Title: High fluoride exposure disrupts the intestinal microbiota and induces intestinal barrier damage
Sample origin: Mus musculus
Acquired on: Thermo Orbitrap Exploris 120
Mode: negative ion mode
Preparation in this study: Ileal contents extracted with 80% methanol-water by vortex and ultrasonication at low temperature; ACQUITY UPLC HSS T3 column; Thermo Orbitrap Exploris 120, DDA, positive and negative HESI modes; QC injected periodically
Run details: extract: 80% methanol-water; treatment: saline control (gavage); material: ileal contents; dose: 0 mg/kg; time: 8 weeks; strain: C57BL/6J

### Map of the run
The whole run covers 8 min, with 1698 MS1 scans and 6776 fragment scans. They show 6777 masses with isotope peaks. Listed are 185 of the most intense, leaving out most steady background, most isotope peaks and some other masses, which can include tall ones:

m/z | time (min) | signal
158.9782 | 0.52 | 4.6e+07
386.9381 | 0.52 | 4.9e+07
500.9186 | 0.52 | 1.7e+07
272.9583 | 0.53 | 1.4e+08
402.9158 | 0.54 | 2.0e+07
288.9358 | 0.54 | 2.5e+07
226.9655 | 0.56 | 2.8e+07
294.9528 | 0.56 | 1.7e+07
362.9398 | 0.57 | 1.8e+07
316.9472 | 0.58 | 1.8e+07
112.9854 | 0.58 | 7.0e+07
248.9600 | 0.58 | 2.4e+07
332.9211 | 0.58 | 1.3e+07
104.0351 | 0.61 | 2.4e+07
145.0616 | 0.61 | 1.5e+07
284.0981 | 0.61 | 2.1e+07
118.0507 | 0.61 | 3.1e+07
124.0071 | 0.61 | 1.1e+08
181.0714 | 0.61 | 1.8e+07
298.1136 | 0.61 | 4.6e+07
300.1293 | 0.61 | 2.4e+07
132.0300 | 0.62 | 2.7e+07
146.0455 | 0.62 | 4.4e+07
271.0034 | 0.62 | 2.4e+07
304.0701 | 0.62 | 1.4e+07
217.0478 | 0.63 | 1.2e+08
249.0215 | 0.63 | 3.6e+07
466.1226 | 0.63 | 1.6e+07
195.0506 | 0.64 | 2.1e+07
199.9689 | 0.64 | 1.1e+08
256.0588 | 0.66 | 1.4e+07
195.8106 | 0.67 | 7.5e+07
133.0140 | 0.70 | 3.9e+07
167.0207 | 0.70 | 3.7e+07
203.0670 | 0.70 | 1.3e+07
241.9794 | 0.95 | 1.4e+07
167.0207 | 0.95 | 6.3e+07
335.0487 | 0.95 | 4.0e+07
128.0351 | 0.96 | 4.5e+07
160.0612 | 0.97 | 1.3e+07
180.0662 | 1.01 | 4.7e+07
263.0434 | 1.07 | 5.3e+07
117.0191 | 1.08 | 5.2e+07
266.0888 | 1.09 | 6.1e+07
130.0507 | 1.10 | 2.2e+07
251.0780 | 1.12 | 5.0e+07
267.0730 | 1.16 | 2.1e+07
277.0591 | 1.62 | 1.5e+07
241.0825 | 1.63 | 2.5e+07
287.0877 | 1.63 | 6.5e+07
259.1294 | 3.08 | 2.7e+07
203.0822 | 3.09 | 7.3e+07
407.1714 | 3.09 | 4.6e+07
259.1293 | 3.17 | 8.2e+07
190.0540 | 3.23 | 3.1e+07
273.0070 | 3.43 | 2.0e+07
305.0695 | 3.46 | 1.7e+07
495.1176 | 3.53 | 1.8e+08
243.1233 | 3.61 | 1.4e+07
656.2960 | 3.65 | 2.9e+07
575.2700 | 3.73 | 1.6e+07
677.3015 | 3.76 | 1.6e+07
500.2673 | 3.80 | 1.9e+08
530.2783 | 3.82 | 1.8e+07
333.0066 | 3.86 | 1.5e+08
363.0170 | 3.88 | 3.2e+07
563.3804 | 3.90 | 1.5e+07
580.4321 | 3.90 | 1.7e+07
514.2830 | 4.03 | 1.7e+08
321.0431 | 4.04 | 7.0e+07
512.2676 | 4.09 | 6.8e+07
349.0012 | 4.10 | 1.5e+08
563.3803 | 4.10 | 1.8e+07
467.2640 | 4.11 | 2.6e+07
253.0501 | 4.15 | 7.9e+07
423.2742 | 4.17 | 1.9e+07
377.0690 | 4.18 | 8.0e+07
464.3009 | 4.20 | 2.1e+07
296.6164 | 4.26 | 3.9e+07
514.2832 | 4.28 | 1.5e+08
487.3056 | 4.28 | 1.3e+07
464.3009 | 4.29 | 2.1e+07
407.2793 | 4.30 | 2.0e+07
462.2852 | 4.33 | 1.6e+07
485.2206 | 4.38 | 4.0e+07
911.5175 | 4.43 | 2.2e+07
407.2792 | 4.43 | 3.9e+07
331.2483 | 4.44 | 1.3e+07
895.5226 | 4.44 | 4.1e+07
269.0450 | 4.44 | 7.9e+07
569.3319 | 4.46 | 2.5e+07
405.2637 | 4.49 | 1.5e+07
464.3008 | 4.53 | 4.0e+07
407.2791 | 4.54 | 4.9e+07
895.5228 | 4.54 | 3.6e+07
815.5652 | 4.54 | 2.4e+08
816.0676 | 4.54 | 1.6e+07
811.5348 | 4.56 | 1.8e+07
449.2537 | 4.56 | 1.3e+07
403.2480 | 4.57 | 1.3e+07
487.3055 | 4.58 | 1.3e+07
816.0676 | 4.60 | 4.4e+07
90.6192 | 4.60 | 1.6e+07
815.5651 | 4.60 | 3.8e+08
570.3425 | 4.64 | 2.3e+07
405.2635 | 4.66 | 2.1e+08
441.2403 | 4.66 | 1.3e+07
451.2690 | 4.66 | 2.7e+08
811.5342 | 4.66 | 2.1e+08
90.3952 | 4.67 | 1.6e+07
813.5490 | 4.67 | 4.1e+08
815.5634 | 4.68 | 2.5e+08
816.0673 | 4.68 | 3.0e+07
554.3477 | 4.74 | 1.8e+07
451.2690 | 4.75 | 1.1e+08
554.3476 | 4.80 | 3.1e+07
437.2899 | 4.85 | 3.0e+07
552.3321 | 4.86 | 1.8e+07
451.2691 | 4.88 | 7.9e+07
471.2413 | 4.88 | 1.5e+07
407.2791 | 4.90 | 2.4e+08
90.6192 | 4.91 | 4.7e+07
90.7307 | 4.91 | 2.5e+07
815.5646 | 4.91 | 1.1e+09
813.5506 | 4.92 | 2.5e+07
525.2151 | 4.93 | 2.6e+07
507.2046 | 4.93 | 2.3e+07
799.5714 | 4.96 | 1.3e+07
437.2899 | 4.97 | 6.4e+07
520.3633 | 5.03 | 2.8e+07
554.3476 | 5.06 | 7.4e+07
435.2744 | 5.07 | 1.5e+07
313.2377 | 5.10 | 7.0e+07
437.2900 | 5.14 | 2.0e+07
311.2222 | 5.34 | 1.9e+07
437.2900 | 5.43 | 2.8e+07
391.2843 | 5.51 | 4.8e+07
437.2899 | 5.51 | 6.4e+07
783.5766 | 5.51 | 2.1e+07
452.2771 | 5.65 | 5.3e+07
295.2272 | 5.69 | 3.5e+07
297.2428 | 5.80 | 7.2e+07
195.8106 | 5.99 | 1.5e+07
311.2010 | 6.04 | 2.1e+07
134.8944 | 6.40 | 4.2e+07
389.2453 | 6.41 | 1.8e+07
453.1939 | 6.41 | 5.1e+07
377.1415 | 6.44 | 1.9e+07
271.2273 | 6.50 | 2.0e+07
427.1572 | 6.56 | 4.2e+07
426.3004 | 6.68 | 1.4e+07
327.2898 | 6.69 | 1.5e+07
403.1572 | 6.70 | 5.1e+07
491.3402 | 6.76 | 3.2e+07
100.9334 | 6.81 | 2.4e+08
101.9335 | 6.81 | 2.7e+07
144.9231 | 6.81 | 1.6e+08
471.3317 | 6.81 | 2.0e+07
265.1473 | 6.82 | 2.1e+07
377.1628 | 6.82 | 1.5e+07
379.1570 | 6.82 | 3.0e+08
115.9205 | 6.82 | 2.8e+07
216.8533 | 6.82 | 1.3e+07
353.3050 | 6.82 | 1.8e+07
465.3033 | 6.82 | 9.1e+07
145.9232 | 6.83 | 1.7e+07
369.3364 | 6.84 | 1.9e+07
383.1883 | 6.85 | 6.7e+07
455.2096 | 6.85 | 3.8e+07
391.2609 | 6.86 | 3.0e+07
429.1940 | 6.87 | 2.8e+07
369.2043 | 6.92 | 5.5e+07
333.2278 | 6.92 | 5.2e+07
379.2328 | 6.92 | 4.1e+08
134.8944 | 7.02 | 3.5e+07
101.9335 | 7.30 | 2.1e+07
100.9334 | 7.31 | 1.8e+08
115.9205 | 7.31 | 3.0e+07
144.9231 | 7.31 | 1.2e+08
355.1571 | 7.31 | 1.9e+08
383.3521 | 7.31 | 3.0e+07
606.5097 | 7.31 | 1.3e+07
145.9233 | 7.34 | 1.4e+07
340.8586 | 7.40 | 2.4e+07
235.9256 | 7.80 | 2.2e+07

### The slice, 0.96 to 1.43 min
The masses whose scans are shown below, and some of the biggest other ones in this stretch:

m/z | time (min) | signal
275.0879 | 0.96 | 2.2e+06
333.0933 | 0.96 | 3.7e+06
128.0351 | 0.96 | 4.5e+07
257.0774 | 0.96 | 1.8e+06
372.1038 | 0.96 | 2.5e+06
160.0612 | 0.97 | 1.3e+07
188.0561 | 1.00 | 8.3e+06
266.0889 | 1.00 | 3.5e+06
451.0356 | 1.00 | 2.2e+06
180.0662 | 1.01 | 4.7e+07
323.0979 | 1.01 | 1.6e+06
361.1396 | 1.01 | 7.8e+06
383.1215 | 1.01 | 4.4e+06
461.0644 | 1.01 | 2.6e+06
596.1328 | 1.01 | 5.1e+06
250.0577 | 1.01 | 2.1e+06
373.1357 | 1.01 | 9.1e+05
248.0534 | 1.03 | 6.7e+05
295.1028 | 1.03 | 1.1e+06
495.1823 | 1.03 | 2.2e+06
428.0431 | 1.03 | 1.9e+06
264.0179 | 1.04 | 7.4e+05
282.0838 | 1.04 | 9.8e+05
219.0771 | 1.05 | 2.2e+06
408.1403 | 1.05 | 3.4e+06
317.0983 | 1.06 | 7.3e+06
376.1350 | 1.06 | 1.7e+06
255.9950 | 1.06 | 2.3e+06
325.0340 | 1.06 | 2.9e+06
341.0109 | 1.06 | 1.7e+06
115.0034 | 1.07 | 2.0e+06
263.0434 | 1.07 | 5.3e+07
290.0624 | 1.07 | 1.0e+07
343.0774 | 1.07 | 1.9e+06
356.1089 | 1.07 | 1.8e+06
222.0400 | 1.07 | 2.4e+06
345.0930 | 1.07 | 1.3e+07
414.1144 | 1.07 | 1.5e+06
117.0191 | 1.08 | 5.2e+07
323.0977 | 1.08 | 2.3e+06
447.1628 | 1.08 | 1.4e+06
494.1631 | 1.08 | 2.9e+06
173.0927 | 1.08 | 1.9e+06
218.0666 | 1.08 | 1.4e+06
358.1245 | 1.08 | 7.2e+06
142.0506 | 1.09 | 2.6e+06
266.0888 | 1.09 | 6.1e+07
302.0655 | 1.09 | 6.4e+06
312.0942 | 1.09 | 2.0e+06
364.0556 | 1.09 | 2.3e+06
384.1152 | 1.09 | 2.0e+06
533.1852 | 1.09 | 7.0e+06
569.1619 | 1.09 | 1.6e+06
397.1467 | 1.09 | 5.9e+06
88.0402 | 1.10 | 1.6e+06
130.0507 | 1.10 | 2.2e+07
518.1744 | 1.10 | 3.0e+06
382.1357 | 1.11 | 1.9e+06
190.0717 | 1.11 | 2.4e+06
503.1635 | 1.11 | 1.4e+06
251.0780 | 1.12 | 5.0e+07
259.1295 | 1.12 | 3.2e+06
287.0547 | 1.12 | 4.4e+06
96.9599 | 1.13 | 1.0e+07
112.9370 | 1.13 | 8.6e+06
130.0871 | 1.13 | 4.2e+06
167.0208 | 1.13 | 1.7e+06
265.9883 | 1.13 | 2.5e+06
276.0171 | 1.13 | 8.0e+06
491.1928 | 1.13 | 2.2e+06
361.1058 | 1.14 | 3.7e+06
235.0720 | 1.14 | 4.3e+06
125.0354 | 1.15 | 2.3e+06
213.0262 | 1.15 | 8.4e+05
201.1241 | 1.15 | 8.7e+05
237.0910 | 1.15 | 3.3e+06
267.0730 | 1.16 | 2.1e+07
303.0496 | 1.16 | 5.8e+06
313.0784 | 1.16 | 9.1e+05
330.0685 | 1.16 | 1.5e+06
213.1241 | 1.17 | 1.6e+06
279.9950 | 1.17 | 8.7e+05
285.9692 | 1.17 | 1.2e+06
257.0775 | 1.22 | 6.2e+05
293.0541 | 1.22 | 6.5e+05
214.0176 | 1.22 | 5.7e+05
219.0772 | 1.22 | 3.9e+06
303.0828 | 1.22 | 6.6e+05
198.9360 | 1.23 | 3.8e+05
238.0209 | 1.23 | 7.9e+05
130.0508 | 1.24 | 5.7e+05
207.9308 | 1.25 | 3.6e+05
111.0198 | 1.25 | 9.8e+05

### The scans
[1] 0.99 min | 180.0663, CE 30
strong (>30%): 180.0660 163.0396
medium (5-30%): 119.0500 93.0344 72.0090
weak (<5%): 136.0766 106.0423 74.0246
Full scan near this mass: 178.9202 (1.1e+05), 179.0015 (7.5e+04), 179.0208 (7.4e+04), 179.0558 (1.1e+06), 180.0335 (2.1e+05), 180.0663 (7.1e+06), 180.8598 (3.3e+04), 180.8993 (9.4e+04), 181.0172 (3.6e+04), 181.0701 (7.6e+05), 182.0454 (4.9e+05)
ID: Neutral formula C9H11NO3 ([M-H]-); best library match Tyrosine, SMILES NC(Cc1ccc(O)cc1)C(=O)O. Class: Organic acids and derivatives / Carboxylic acids and derivatives.
Annotated peaks: 72.0090 = C2H2NO2-; 74.0246 = C2H4NO2- glycinate; 93.0344 = C6H5O- (piece *c1ccc(O)cc1); 119.0500 = C8H7O- (CH3NO2 lost); 136.0766 = C8H10NO- (CO2 lost); 163.0396 = C9H7O3- (NH3 lost); 180.0660 = C9H10NO3- (precursor)

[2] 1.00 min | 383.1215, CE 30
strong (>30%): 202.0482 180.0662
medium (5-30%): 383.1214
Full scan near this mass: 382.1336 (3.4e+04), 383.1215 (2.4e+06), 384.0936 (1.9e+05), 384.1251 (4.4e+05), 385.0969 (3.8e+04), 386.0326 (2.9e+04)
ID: Appears at about the same time as scan 1, and together they fit one molecule, C9H11NO3, as [M-H]- there and [2M+Na-2H]- here. So this ion is probably C18H20N2NaO6-.
Annotated peaks: 180.0662 = C9H10NO3-; 202.0482 = C9H9NNaO3-; 383.1214 = C18H20N2NaO6- (precursor)

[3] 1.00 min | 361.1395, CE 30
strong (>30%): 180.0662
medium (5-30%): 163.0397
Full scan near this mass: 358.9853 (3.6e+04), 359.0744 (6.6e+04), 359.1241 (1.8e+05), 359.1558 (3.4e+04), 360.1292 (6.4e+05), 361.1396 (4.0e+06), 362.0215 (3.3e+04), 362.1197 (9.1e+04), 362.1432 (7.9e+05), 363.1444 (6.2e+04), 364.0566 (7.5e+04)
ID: Comes out with scan 1, and the two masses fit one molecule, C9H11NO3, as [M-H]- there and [2M-H]- here. That would make the ion C18H21N2O6-.
Annotated peaks: 163.0397 = C9H7O3-; 180.0662 = C9H10NO3-

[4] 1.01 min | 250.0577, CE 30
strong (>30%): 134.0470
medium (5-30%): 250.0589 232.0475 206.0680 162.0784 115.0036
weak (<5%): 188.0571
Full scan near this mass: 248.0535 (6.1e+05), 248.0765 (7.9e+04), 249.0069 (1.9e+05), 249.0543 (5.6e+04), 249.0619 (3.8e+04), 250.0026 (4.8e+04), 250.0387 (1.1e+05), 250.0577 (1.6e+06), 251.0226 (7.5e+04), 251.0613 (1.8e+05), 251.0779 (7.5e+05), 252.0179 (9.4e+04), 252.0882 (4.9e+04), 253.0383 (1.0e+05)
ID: Tentatively 2-(9H-purin-6-ylamino)butanedioic acid, O=C(O)CC(Nc1ncnc2[nH]cnc12)C(=O)O (C9H9N5O4, [M-H]-). (p = 0.57). Likely class: Carboxylic acids and derivatives.
Structure candidates for C9H9N5O4 [M-H]-, most likely first: 2-(9H-purin-6-ylamino)butanedioic acid, O=C(O)CC(Nc1ncnc2[nH]cnc12)C(=O)O: 0.57; not listed: 0.43
Annotated peaks: 115.0036 = C4H3O4-; 134.0470 = C5H4N5-; 162.0784 = C7H8N5- (C2O4 lost); 188.0571 = C8H6N5O- (CH2O3 lost); 206.0680 = C8H8N5O2- (CO2 lost); 232.0475 = C9H6N5O3- (H2O lost); 250.0589 = C9H8N5O4- (precursor)

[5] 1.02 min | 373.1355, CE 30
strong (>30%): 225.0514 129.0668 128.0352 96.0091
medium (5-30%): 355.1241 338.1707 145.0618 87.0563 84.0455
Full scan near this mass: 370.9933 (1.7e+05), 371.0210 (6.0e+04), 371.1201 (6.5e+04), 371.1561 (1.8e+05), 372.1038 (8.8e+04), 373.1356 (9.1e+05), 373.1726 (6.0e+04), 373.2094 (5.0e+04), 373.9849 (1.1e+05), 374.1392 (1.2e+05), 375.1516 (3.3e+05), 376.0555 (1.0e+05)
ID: Likely formula C14H22N4O8 ([M-H]-, ion C14H21N4O8-). (p = 0.99).
Structure candidates for C14H22N4O8 [M-H]-, most likely first: CC(=O)NC(C)C(=O)NC(CC(=O)O)C(=O)NC(CCC(N)=O)C(=O)O (in silico): 0.16; NC(=O)CCC(NC(=O)C(CC(=O)O)NC(=O)C1CC(O)CN1)C(=O)O (in silico): 0.04; not listed: 0.80
Annotated peaks: 84.0455 = C4H6NO-; 87.0563 = C3H7N2O-; 96.0091 = C4H2NO2-; 128.0352 = C5H6NO3-; 129.0668 = C5H9N2O2-; 145.0618 = C5H9N2O3-; 225.0514 = C9H9N2O5-

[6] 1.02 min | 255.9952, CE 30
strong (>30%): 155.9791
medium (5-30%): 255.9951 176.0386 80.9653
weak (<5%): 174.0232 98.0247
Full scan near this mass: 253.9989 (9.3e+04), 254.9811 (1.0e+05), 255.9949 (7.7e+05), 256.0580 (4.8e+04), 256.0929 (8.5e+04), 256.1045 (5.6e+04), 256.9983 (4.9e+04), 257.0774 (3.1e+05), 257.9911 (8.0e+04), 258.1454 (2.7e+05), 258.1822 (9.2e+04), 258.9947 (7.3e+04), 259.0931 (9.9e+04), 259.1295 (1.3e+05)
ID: Likely formula C6H11NO6S2 ([M-H]-, ion C6H10NO6S2-). (p = 1.00). Likely class: Fatty Acyls.
Structure candidates for C6H11NO6S2 [M-H]-, most likely first: O=C(O)CCC(=O)NCCSS(=O)(=O)O (in silico): 0.23; not listed: 0.77
Annotated peaks: 80.9653 = HO3S-; 98.0247 = C4H4NO2-; 155.9791 = C2H6NO3S2-; 174.0232 = C6H8NO3S- (H2O3S lost); 176.0386 = C6H10NO3S- (SO3 lost); 255.9951 = C6H10NO6S2- (precursor)

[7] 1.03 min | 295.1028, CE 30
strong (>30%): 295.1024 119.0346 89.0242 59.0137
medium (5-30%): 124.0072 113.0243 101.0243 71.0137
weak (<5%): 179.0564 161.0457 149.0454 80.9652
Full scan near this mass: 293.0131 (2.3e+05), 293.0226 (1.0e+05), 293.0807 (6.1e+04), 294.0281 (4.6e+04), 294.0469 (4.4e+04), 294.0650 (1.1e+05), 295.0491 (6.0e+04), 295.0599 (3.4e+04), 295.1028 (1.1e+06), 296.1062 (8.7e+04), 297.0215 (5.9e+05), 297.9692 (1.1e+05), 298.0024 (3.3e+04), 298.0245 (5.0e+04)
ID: Likely formula C11H20O9 ([M-H]-, ion C11H19O9-). (p = 0.96).
Annotated peaks: 59.0137 = C2H3O2-; 71.0137 = C3H3O2-; 89.0242 = C3H5O3-; 101.0243 = C4H5O3-; 113.0243 = C5H5O3-; 119.0346 = C4H7O4-; 149.0454 = C5H9O5-; 161.0457 = C6H9O5-; 179.0564 = C6H11O6-; 295.1024 = C11H19O9- (precursor)

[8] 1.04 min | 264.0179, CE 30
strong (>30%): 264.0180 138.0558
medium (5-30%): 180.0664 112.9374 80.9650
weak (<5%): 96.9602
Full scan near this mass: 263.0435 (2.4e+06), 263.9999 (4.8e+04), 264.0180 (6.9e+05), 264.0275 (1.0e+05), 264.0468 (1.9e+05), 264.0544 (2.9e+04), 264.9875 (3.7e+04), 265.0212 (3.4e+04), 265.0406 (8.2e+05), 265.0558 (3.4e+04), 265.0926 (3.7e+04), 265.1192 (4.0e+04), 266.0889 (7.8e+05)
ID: Formula candidates: C8H10NO7S- 0.96. Top candidate: [M-H]- of C8H11NO7S. Under C8H10NO7S-: assigned ions: 138.0558 C7H8NO2-, 96.9602 HO4S-, 80.9650 HO3S-.

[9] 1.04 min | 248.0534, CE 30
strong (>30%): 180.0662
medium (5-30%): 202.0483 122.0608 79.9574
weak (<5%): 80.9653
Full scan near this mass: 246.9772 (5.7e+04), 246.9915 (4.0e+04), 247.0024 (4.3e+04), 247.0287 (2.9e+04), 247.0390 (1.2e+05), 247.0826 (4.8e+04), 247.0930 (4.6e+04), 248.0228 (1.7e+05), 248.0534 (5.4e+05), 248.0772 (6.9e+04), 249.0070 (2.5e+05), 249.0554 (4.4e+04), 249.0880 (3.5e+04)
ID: Elutes with scan 1, and together they fit one molecule, C9H11NO3, as [M-H]- there and [M-H+HCOONa]- here. So this ion is probably C10H11NNaO5-.
Annotated peaks: 122.0608 = C7H8NO-; 180.0662 = C9H10NO3- (CHNaO2 lost); 202.0483 = C9H9NNaO3- (CH2O2 lost)

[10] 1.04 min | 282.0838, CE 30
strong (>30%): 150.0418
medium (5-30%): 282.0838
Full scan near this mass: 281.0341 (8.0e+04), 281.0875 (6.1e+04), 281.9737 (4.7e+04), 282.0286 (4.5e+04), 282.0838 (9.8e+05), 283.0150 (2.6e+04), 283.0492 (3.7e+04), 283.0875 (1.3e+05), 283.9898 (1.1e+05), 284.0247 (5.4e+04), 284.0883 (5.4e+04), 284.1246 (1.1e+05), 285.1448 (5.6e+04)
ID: Likely formula C10H13N5O5 ([M-H]-, ion C10H12N5O5-). (p = 0.96).
Structure candidates for C10H13N5O5 [M-H]-, most likely first: Guanosine, Nc1nc2c(ncn2C2OC(CO)C(O)C2O)c(=O)[nH]1: 0.13; Crotonoside, Nc1nc(O)nc2c1ncn2C1OC(CO)C(O)C1O: 0.04; not listed: 0.83
Annotated peaks: 150.0418 = C5H4N5O-; 282.0838 = C10H12N5O5- (precursor)

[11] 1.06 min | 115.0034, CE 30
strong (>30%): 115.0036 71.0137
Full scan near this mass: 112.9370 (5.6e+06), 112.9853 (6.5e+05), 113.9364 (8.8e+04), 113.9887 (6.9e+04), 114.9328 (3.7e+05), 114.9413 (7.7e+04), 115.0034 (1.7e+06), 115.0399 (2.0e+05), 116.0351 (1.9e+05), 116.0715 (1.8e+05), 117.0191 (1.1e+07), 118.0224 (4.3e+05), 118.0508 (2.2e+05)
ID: [M-H]- of C4H4O4, probably Fumaric acid, O=C(O)C=CC(=O)O. (p = 0.81).
Structure candidates for C4H4O4 [M-H]-, most likely first: Fumaric acid, O=C(O)C=CC(=O)O: 0.81; not listed: 0.19
Annotated peaks: 71.0137 = C3H3O2- (CO2 lost); 115.0036 = C4H3O4- (precursor)

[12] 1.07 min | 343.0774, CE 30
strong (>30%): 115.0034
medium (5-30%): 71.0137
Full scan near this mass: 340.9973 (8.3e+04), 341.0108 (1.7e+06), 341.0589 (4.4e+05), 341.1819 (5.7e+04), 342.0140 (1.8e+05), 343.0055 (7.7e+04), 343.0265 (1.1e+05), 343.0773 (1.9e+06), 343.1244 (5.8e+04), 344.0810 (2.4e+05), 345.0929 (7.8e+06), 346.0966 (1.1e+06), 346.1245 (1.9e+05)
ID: Unassigned.

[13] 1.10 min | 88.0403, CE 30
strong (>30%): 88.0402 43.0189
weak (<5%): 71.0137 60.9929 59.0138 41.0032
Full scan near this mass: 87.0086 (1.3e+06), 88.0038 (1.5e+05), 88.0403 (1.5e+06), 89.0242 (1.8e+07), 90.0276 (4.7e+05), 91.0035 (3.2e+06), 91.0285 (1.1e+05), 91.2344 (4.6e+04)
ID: Ion formula C3H6NO2-; adduct and structure open. Possibly formed in the source. (p = 1.00).
Annotated peaks: 41.0032 = C2HO- (CH5NO lost); 43.0189 = C2H3O- (CH3NO lost); 59.0138 = C2H3O2- (CH3N lost); 71.0137 = C3H3O2- (NH3 lost); 88.0402 = C3H6NO2- (precursor)

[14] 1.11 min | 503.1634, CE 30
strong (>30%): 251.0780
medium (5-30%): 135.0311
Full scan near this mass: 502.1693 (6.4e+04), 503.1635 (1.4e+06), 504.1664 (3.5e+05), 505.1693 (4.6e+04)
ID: Ion formula C20H23N8O8-; adduct and structure open. (p = 0.98).
Annotated peaks: 135.0311 = C5H3N4O-; 251.0780 = C10H11N4O4-

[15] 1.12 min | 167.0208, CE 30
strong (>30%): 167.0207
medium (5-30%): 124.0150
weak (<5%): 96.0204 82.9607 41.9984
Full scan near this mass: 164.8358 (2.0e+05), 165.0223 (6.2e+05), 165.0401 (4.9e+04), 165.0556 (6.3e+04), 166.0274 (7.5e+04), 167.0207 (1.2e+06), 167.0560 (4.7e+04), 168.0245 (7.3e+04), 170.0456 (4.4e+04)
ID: C5H4N4O3, seen as [M-H]-; assigned to Uric acid, O=c1[nH]c(=O)c2[nH]c(O)nc2[nH]1. (p = 0.94). Likely class: Imidazopyrimidines.
Structure candidates for C5H4N4O3 [M-H]-, most likely first: Uric acid, O=c1[nH]c(=O)c2[nH]c(O)nc2[nH]1: 0.94; not listed: 0.06
Annotated peaks: 41.9984 = CNO- cyanate; 96.0204 = C3H2N3O- (C2HNO2 lost); 124.0150 = C4H2N3O2- (HNCO lost); 167.0207 = C5H3N4O3- (precursor)

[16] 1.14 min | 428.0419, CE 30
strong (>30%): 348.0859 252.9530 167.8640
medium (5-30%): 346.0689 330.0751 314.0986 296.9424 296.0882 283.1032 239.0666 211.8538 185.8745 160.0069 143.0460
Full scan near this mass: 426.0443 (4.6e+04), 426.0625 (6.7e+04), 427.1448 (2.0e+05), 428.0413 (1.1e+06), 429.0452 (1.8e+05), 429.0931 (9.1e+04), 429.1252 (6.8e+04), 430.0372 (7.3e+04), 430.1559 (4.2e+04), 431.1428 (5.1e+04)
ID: Likely formula C12H19N3O10S2 ([M-H]-, ion C12H18N3O10S2-). (p = 0.92). Likely class: Carboxylic acids and derivatives. A better scan would help confirm this.
Structure candidates for C12H19N3O10S2 [M-H]-, most likely first: CC(=O)NC(CCC(=O)NC(CSS(=O)(=O)O)C(=O)NCC(=O)O)C(=O)O (in silico): 0.20; not listed: 0.80
Annotated peaks: 143.0460 = C5H7N2O3-; 160.0069 = C5H6NO3S-; 239.0666 = C10H11N2O5-; 252.9530 = C5H3NO9S-•; 314.0986 = C12H16N3O7-; 330.0751 = C12H16N3O6S- (H2O4S lost); 348.0859 = C12H18N3O7S- (SO3 lost)

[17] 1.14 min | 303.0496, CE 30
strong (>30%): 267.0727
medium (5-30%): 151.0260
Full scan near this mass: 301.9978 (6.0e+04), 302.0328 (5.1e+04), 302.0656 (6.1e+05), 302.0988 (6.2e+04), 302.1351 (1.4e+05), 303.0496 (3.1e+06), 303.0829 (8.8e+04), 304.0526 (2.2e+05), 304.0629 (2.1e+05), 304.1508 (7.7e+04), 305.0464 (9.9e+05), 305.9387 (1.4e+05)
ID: Likely formula C10H12N4O5 ([M+Cl]-, ion C10H12ClN4O5-). (p = 0.99).
Structure candidates for C10H12N4O5 [M+Cl]-, most likely first: O=c1[nH]c(=O)c2ncn(C3CC(O)C(CO)O3)c2[nH]1: 0.18; O=c1[nH]c(=O)n(C2CC(O)C(CO)O2)c2nc[nH]c12: 0.09; xanthosine, O=c1nc(O)c2c(ncn2C2CC(O)C(CO)O2)[nH]1: 0.06; O=c1c2ncn(C3CC(O)C(CO)O3)c2ncn1O: 0.04; O=c1[nH]c2ncn(C3CC(O)C(CO)O3)c(=O)c2[nH]1: 0.04; not listed: 0.59
Annotated peaks: 151.0260 = C5H3N4O2-; 267.0727 = C10H11N4O5- (HCl lost)

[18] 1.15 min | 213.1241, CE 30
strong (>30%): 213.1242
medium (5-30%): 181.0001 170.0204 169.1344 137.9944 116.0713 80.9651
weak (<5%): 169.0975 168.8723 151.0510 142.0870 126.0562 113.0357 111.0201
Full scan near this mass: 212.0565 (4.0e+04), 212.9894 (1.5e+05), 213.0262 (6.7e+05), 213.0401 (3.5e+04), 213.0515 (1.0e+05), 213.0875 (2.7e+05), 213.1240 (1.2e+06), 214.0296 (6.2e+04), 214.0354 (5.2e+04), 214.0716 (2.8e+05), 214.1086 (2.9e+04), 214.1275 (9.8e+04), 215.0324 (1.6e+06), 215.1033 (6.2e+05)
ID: Ion formula C10H17N2O3-; adduct and structure open. The spectrum may be mixed.

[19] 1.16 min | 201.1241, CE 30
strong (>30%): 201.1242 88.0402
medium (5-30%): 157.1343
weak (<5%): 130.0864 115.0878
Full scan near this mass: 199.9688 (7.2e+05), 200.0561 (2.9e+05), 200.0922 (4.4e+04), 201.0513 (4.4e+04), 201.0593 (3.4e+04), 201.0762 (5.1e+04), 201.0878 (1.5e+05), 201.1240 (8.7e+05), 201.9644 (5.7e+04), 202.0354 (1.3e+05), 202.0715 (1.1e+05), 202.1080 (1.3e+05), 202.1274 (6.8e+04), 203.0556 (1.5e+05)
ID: Likely formula C9H18N2O3 ([M-H]-, ion C9H17N2O3-). (p = 0.98). Likely class: Carboxylic acids and derivatives.
Annotated peaks: 88.0402 = C3H6NO2-; 115.0878 = C5H11N2O- (C4H6O2 lost); 130.0864 = C6H12NO2- (C3H5NO lost); 157.1343 = C8H17N2O- (CO2 lost); 201.1242 = C9H17N2O3- (precursor)

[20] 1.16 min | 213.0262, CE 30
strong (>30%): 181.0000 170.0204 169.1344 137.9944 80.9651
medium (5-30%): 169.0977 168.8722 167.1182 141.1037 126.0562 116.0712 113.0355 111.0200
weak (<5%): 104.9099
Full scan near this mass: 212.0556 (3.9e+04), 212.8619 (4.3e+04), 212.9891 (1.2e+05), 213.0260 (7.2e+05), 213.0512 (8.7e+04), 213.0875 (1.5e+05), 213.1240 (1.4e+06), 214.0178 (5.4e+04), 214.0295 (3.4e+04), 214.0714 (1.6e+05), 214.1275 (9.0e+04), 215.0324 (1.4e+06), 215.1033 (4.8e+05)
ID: Elutes with scan 15, and the two masses fit one molecule, C5H4N4O3, as [M-H]- there and [M+HCOO]- here. The ion is then C6H5N4O5-.
Annotated peaks: 111.0200 = C4H3N2O2-; 113.0355 = C4H5N2O2- (C2N2O3 lost); 137.9944 = C4N3O3- (C2H5NO2 lost); 170.0204 = C5H4N3O4- (HNCO lost)

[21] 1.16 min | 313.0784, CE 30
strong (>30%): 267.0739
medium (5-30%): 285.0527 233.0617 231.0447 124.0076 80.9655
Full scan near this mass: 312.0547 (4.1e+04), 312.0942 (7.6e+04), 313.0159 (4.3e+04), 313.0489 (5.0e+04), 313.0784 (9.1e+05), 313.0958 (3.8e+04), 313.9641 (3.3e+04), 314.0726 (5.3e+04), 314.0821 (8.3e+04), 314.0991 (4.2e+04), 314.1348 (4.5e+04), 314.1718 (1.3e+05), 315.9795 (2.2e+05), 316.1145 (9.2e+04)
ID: Appears at about the same time as scan 17, and the two masses fit one molecule, C10H12N4O5, as [M+Cl]- there and [M+HCOO]- here. So this ion is probably C11H13N4O7-.
Annotated peaks: 267.0739 = C10H11N4O5- (CH2O2 lost)

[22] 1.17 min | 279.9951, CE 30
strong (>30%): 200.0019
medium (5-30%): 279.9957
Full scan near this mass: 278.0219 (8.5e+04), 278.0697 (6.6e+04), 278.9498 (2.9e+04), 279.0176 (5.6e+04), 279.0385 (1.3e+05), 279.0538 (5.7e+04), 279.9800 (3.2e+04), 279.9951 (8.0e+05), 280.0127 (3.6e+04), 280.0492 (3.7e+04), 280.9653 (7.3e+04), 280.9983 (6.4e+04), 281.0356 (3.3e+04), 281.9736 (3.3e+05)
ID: Likely formula C8H11NO6S2 ([M-H]-, ion C8H10NO6S2-). (p = 0.99). Likely class: Benzene and substituted derivatives.
Annotated peaks: 200.0019 = C7H6NO4S- (CH4O2S lost); 279.9957 = C8H10NO6S2- (precursor)

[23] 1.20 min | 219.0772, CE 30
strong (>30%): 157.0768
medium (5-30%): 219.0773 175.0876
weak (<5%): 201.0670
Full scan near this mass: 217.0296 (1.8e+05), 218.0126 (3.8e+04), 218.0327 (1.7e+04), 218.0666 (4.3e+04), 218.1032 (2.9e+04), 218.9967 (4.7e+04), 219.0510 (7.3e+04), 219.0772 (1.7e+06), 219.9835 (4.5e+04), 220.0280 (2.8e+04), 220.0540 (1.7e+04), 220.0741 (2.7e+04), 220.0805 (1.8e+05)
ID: Likely formula C11H12N2O3 ([M-H]-, ion C11H11N2O3-). (p = 0.99).
Structure candidates for C11H12N2O3 [M-H]-, most likely first: O=C(O)C1CC2(O)c3ccccc3NC2N1: 0.30; Oxindolylalanine, NC(CC1C(=O)Nc2ccccc21)C(=O)O: 0.20; O=C(O)C1CC2c3ccccc3NOC2N1: 0.06; not listed: 0.44
Annotated peaks: 157.0768 = C10H9N2- (CH2O3 lost); 175.0876 = C10H11N2O- (CO2 lost); 201.0670 = C11H9N2O2- (H2O lost); 219.0773 = C11H11N2O3- (precursor)

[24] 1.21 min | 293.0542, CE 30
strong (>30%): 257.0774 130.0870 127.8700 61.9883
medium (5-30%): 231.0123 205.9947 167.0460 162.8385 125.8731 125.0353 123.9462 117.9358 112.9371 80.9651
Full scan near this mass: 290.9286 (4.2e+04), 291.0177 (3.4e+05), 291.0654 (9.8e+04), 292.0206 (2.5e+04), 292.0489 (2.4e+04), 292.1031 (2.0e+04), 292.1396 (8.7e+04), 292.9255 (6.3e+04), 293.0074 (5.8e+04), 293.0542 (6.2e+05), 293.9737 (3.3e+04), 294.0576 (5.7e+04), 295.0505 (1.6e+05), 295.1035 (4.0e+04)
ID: Ion formula C10H14ClN2O6-; adduct and structure open. (p = 1.00). Likely class: Pyrimidine nucleosides.
Annotated peaks: 125.0353 = C5H5N2O2-; 130.0870 = C6H12NO2-; 167.0460 = C7H7N2O3-; 257.0774 = C10H13N2O6- (HCl lost)

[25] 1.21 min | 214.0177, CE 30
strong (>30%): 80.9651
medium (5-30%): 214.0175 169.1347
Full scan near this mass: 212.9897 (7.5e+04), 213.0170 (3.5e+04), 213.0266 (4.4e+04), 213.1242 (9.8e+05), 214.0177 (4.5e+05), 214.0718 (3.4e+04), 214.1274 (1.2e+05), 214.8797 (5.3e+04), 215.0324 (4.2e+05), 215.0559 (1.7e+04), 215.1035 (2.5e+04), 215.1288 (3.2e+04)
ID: Likely formula C8H9NO4S ([M-H]-, ion C8H8NO4S-). A better scan would help confirm this. (p = 0.88).
Annotated peaks: 80.9651 = HO3S-; 214.0175 = C8H8NO4S- (precursor)

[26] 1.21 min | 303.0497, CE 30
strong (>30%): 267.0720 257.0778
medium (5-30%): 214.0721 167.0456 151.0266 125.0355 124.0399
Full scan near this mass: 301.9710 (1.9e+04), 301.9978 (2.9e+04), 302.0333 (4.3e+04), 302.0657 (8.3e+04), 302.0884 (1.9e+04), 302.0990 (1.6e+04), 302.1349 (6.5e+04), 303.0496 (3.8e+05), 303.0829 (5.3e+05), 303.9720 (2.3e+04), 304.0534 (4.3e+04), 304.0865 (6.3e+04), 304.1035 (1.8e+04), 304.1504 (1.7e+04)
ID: Likely formula C10H12N4O5 ([M+Cl]-, ion C10H12ClN4O5-). (p = 0.93) Likely class: Purine nucleosides. This ion alone may not settle the call. The spectrum may be mixed.
Annotated peaks: 124.0399 = C6H6NO2-; 125.0355 = C5H5N2O2-; 151.0266 = C5H3N4O2-; 167.0456 = C7H7N2O3-; 214.0721 = C9H12NO5- (CClN3 lost); 267.0720 = C10H11N4O5- (HCl lost)

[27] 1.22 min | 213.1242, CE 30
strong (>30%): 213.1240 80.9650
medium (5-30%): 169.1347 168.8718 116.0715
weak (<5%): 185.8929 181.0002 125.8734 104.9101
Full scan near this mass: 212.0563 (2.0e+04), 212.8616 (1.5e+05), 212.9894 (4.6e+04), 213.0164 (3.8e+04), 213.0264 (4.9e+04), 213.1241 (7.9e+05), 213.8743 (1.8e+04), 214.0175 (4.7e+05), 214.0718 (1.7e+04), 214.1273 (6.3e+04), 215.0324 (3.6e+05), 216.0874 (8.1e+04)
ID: Ion formula C10H17N2O3-; adduct and structure open.

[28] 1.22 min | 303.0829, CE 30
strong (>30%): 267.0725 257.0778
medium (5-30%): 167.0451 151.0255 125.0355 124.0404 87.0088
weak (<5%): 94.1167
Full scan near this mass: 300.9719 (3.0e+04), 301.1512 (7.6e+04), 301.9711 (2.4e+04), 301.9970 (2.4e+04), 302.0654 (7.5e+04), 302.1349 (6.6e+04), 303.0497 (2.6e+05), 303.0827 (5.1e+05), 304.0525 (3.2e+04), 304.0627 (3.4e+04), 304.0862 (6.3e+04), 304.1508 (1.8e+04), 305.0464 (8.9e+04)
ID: Elutes with scan 24, and the two masses fit one molecule, C10H14N2O6, as [M+Cl]- there and [M+HCOO]- here. The ion is then C11H15N2O8-.
Annotated peaks: 87.0088 = C3H3O3-; 124.0404 = C6H6NO2-; 125.0355 = C5H5N2O2-; 151.0255 = C4H7O6-; 167.0451 = C7H7N2O3-; 257.0778 = C10H13N2O6- (CH2O2 lost)

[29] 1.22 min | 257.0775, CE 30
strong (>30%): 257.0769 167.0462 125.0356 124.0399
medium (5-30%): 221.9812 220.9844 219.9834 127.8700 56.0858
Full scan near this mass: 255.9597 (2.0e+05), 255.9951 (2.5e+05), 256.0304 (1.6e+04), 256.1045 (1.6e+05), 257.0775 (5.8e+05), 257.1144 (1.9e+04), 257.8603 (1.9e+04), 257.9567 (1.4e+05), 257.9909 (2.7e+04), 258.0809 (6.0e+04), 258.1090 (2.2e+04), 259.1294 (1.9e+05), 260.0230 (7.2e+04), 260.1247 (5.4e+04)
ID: Comes out with scan 24, and the two masses fit one molecule, C10H14N2O6, as [M+Cl]- there and [M-H]- here. Tentatively 5-Methyluridine, Cc1cn(C2OC(CO)C(O)C2O)c(=O)[nH]c1=O (C10H14N2O6, [M-H]-). (p = 0.57). Likely class: Pyrimidine nucleosides.
Structure candidates for C10H14N2O6 [M-H]-, most likely first: 5-Methyluridine, Cc1cn(C2OC(CO)C(O)C2O)c(=O)[nH]c1=O: 0.57; Cc1cn(C2OCC(O)(CO)C2O)c(=O)[nH]c1=O: 0.05; Cc1cn(C2(O)COC(CO)C2O)c(=O)[nH]c1=O: 0.03; 5-methyl-1-(3,4,5-trihydroxyoxan-2-yl)pyrimidine-2,4-dione, Cc1cn(C2OCC(O)C(O)C2O)c(=O)[nH]c1=O: 0.03; Cc1c(C2OC(CO)C(O)C2O)[nH]c(=O)[nH]c1=O: 0.03; not listed: 0.29
Annotated peaks: 124.0399 = C6H6NO2-; 125.0356 = C5H5N2O2-; 167.0462 = C7H7N2O3- (C3H6O3 lost); 257.0769 = C10H13N2O6- (precursor)

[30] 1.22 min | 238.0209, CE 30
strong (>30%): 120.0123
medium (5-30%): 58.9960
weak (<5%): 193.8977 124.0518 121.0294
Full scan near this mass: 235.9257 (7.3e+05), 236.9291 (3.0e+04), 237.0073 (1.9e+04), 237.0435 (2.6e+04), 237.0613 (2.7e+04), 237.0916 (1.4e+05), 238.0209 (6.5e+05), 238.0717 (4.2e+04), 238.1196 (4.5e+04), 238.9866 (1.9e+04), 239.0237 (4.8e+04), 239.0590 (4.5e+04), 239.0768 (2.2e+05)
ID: Likely formula C7H13NO4S2 ([M-H]-, ion C7H12NO4S2-). (p = 0.97). Likely class: Carboxylic acids and derivatives.
Structure candidates for C7H13NO4S2 [M-H]-, most likely first: CSC(CC(=O)O)SCC(N)C(=O)O (in silico): 0.13; NC(CSCSCCC(=O)O)C(=O)O (in silico): 0.06; COC(=O)CCSSCC(N)C(=O)O (in silico): 0.03; not listed: 0.78
Annotated peaks: 58.9960 = C2H3S-; 120.0123 = C3H6NO2S-; 121.0294 = C7H5O2-

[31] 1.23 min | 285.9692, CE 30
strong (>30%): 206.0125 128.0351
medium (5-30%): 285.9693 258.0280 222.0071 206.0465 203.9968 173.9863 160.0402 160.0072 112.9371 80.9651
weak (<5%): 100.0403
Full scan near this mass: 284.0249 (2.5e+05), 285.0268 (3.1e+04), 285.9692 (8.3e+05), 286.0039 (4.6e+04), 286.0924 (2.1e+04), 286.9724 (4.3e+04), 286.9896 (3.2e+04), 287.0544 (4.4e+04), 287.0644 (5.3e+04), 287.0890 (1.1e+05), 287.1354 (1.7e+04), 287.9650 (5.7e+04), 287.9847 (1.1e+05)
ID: Precursor loses SO3 to 206.0125. Formula candidates: C6H8NO8S2- 0.64. Top candidate: [M-H]- of C6H9NO8S2. Under C6H8NO8S2-: peaks explained: 222.0071 C6H8NO6S-, 206.0125 C6H8NO5S-, 203.9968 C6H6NO5S-, 173.9863 C5H4NO4S-, 160.0072 C5H6NO3S-, 128.0351 C5H6NO3-, 112.9371 HO3S2-, 100.0403 C4H6NO2-, 80.9651 HO3S-.

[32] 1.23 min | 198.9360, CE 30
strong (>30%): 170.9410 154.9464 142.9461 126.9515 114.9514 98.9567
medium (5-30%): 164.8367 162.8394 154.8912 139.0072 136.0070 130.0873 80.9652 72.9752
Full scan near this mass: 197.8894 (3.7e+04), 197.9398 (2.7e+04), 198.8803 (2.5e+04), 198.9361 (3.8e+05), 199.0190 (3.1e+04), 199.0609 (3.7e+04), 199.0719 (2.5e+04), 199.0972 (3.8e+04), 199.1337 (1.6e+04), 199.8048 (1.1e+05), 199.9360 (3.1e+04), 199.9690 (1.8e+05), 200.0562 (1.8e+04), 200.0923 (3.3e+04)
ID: Likely inorganic or metal-containing ion. (p = 0.80)

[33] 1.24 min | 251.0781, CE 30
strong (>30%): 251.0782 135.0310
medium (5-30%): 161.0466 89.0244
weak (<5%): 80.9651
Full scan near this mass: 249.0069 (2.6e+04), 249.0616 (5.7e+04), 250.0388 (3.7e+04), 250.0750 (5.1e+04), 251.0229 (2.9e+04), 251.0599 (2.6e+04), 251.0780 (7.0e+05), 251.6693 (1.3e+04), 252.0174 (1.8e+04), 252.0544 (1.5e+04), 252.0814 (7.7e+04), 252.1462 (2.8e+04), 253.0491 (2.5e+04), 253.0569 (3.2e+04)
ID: Tentatively Deoxyinosine, O=c1[nH]cnc2c1ncn2C1CC(O)C(CO)O1 (C10H12N4O4, [M-H]-). (p = 0.61). Likely class: Purine nucleosides.
Structure candidates for C10H12N4O4 [M-H]-, most likely first: Deoxyinosine, O=c1[nH]cnc2c1ncn2C1CC(O)C(CO)O1: 0.61; 1-[4-hydroxy-5-(hydroxymethyl)oxolan-2-yl]-7H-purin-6-one, O=c1c2[nH]cnc2ncn1C1CC(O)C(CO)O1: 0.03; not listed: 0.36
Annotated peaks: 89.0244 = C3H5O3-; 135.0310 = C5H3N4O-; 161.0466 = C7H5N4O- (C3H6O3 lost); 251.0782 = C10H11N4O4- (precursor)

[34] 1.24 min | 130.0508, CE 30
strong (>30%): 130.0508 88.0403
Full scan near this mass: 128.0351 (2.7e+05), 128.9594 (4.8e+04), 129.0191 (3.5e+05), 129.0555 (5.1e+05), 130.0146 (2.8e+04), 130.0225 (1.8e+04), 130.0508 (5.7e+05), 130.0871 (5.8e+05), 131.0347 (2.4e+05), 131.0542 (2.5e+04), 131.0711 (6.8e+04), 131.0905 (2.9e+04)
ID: [M-H]- of C5H9NO3, probably N-acetylalanine, CC(=O)NC(C)C(=O)O. (p = 0.79) Likely class: Carboxylic acids and derivatives. The spectrum may be mixed.
Structure candidates for C5H9NO3 [M-H]-, most likely first: N-acetylalanine, CC(=O)NC(C)C(=O)O: 0.79; not listed: 0.21
Annotated peaks: 88.0403 = C3H6NO2- (C2H2O lost); 130.0508 = C5H8NO3- (precursor)

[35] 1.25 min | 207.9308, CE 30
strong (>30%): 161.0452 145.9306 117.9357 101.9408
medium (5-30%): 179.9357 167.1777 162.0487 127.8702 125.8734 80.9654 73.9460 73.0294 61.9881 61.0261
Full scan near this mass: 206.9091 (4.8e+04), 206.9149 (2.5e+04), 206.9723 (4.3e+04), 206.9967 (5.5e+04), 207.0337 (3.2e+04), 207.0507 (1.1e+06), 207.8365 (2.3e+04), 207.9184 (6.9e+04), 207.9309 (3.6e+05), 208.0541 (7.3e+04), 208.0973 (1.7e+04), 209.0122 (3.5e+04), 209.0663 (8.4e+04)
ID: Likely inorganic or metal-containing ion. (p = 0.80)

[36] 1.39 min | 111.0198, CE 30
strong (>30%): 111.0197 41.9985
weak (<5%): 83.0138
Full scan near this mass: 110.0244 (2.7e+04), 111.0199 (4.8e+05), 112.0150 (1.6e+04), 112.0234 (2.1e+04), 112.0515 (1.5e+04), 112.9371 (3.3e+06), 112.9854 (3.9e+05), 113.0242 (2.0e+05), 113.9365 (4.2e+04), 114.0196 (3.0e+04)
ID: Likely formula C4H4N2O2 ([M-H]-, ion C4H3N2O2-). (p = 0.90).
Annotated peaks: 41.9985 = CNO- (C3H3NO lost); 111.0197 = C4H3N2O2- (precursor)

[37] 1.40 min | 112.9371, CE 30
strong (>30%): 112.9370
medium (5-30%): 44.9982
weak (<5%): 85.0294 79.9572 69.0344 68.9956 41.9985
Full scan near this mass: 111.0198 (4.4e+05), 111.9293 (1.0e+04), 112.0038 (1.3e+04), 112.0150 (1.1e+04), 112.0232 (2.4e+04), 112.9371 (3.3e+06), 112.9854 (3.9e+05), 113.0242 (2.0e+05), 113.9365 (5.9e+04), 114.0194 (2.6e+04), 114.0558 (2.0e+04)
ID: Not annotated.

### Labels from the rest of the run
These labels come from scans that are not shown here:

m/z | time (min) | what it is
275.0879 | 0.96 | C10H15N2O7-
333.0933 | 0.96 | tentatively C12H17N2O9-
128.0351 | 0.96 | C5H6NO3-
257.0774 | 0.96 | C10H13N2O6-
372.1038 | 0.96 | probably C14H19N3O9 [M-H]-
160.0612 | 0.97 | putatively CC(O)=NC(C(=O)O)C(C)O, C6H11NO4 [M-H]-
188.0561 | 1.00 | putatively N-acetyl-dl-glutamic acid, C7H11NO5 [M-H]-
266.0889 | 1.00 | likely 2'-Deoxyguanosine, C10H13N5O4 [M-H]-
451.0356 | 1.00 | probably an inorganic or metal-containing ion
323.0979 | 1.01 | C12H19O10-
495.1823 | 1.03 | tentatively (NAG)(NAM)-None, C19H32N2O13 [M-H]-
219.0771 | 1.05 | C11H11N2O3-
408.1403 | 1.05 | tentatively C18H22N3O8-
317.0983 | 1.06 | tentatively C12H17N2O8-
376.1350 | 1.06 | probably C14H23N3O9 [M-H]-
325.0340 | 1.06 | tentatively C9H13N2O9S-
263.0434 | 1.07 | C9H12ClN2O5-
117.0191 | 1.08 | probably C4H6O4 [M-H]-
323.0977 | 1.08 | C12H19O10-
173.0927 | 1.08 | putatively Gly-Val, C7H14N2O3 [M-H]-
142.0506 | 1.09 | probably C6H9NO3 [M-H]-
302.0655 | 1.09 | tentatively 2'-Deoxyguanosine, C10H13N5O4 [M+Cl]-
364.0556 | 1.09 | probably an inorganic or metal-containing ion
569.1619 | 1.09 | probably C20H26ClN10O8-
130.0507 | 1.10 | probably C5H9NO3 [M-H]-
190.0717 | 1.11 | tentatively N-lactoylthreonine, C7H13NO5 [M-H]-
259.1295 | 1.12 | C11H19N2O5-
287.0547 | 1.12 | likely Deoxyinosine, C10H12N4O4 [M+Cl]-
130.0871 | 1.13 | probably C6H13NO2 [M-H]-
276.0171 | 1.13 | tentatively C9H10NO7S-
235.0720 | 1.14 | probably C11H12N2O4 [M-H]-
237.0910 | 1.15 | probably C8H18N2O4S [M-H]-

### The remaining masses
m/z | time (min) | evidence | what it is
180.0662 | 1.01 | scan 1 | putatively Tyrosine, C9H11NO3 [M-H]-
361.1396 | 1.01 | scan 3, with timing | probably [2M-H]- of the molecule that gives 180.0662 (putatively Tyrosine)
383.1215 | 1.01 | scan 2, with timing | probably [2M+Na-2H]- of the molecule that gives 180.0662 (putatively Tyrosine)
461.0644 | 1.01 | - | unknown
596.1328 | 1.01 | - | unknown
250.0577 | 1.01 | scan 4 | tentatively 2-(9H-purin-6-ylamino)butanedioic acid, C9H9N5O4 [M-H]-
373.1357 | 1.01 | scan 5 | probably C14H22N4O8 [M-H]-
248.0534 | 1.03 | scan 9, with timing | probably [M-H+HCOONa]- of the molecule that gives 180.0662 (putatively Tyrosine)
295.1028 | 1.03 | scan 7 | probably C11H20O9 [M-H]-
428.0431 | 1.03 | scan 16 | probably C12H19N3O10S2 [M-H]-
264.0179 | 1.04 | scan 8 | unknown
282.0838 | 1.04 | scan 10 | probably C10H13N5O5 [M-H]-
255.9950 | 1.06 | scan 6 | probably C6H11NO6S2 [M-H]-
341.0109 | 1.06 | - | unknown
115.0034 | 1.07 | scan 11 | likely Fumaric acid, C4H4O4 [M-H]-
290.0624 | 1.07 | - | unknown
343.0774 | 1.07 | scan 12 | unknown
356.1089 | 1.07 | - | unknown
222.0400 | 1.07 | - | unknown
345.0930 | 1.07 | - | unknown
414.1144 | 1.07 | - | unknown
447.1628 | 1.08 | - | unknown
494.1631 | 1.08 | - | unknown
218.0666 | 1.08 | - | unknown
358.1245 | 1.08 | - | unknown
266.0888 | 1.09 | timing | probably [M-H]- of the molecule that gives 302.0655 (tentatively 2'-Deoxyguanosine)
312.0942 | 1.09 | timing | probably [M+HCOO]- of the molecule that gives 302.0655 (tentatively 2'-Deoxyguanosine)
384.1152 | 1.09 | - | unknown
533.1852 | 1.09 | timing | probably [2M-H]- of the molecule that gives 302.0655 (tentatively 2'-Deoxyguanosine)
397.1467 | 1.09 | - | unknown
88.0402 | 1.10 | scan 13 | C3H6NO2-
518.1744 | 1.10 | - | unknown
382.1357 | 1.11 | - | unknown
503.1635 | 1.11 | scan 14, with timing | probably [2M-H]- of the molecule that gives 287.0547 (likely Deoxyinosine)
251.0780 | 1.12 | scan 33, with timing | probably [M-H]- of the molecule that gives 287.0547 (likely Deoxyinosine)
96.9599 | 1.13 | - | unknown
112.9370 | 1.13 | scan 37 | unknown
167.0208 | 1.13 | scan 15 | Uric acid, C5H4N4O3 [M-H]-
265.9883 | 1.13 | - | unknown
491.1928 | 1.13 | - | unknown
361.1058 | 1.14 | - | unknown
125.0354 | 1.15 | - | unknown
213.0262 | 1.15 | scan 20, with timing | probably [M+HCOO]- of the molecule that gives 167.0208 (Uric acid)
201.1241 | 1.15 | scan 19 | probably C9H18N2O3 [M-H]-
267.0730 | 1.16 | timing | probably [M-H]- of the molecule that gives 303.0496 (C10H12N4O5)
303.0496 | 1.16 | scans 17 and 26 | probably C10H12N4O5 [M+Cl]-
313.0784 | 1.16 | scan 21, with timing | probably [M+HCOO]- of the molecule that gives 303.0496 (C10H12N4O5)
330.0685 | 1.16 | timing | probably [M+NO3]- of the molecule that gives 303.0496 (C10H12N4O5)
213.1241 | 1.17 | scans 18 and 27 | probably C10H17N2O3- (the spectrum may be mixed)
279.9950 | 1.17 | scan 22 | probably C8H11NO6S2 [M-H]-
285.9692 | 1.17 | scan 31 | unknown
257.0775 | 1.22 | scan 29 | tentatively 5-Methyluridine, C10H14N2O6 [M-H]-
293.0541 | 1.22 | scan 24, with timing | probably [M+Cl]- of the molecule that gives 257.0775 (tentatively 5-Methyluridine)
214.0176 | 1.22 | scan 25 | probably C8H9NO4S [M-H]-
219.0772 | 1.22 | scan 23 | probably C11H12N2O3 [M-H]-
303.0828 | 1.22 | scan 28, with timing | probably [M+HCOO]- of the molecule that gives 257.0775 (tentatively 5-Methyluridine)
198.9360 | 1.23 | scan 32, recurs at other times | probably an inorganic or metal-containing ion (perhaps background, or a peak's tail)
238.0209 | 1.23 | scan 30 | probably C7H13NO4S2 [M-H]-
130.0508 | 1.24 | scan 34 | likely N-acetylalanine, C5H9NO3 [M-H]- (the spectrum may be mixed)
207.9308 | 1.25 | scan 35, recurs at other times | probably an inorganic or metal-containing ion (perhaps background, or a peak's tail)
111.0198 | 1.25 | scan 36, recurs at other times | probably C4H4N2O2 [M-H]- (perhaps background, or a peak's tail)

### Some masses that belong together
- At 1.01 min, 4 masses probably come from one molecule, putatively Tyrosine (C9H11NO3): 180.0662 [M-H]-, 248.0534 [M-H+HCOONa]-, 361.1396 [2M-H]- and 383.1215 [2M+Na-2H]-.
- At 1.09 min, 4 masses probably come from one molecule, tentatively 2'-Deoxyguanosine (C10H13N5O4): 302.0655 [M+Cl]-, 266.0888 [M-H]-, 312.0942 [M+HCOO]- and 533.1852 [2M-H]-.
- At 1.12 min, 3 masses probably come from one molecule, likely Deoxyinosine (C10H12N4O4): 287.0547 [M+Cl]-, 251.0780 [M-H]- and 503.1635 [2M-H]-.
- At 1.13 min, 2 masses probably come from one molecule, Uric acid (C5H4N4O3): 167.0208 [M-H]- and 213.0262 [M+HCOO]-.
- At 1.16 min, 4 masses probably come from one molecule, C10H12N4O5: 303.0496 [M+Cl]-, 267.0730 [M-H]-, 313.0784 [M+HCOO]- and 330.0685 [M+NO3]-.
- At 1.22 min, 3 masses probably come from one molecule, tentatively 5-Methyluridine (C10H14N2O6): 257.0775 [M-H]-, 303.0828 [M+HCOO]- and 293.0541 [M+Cl]-.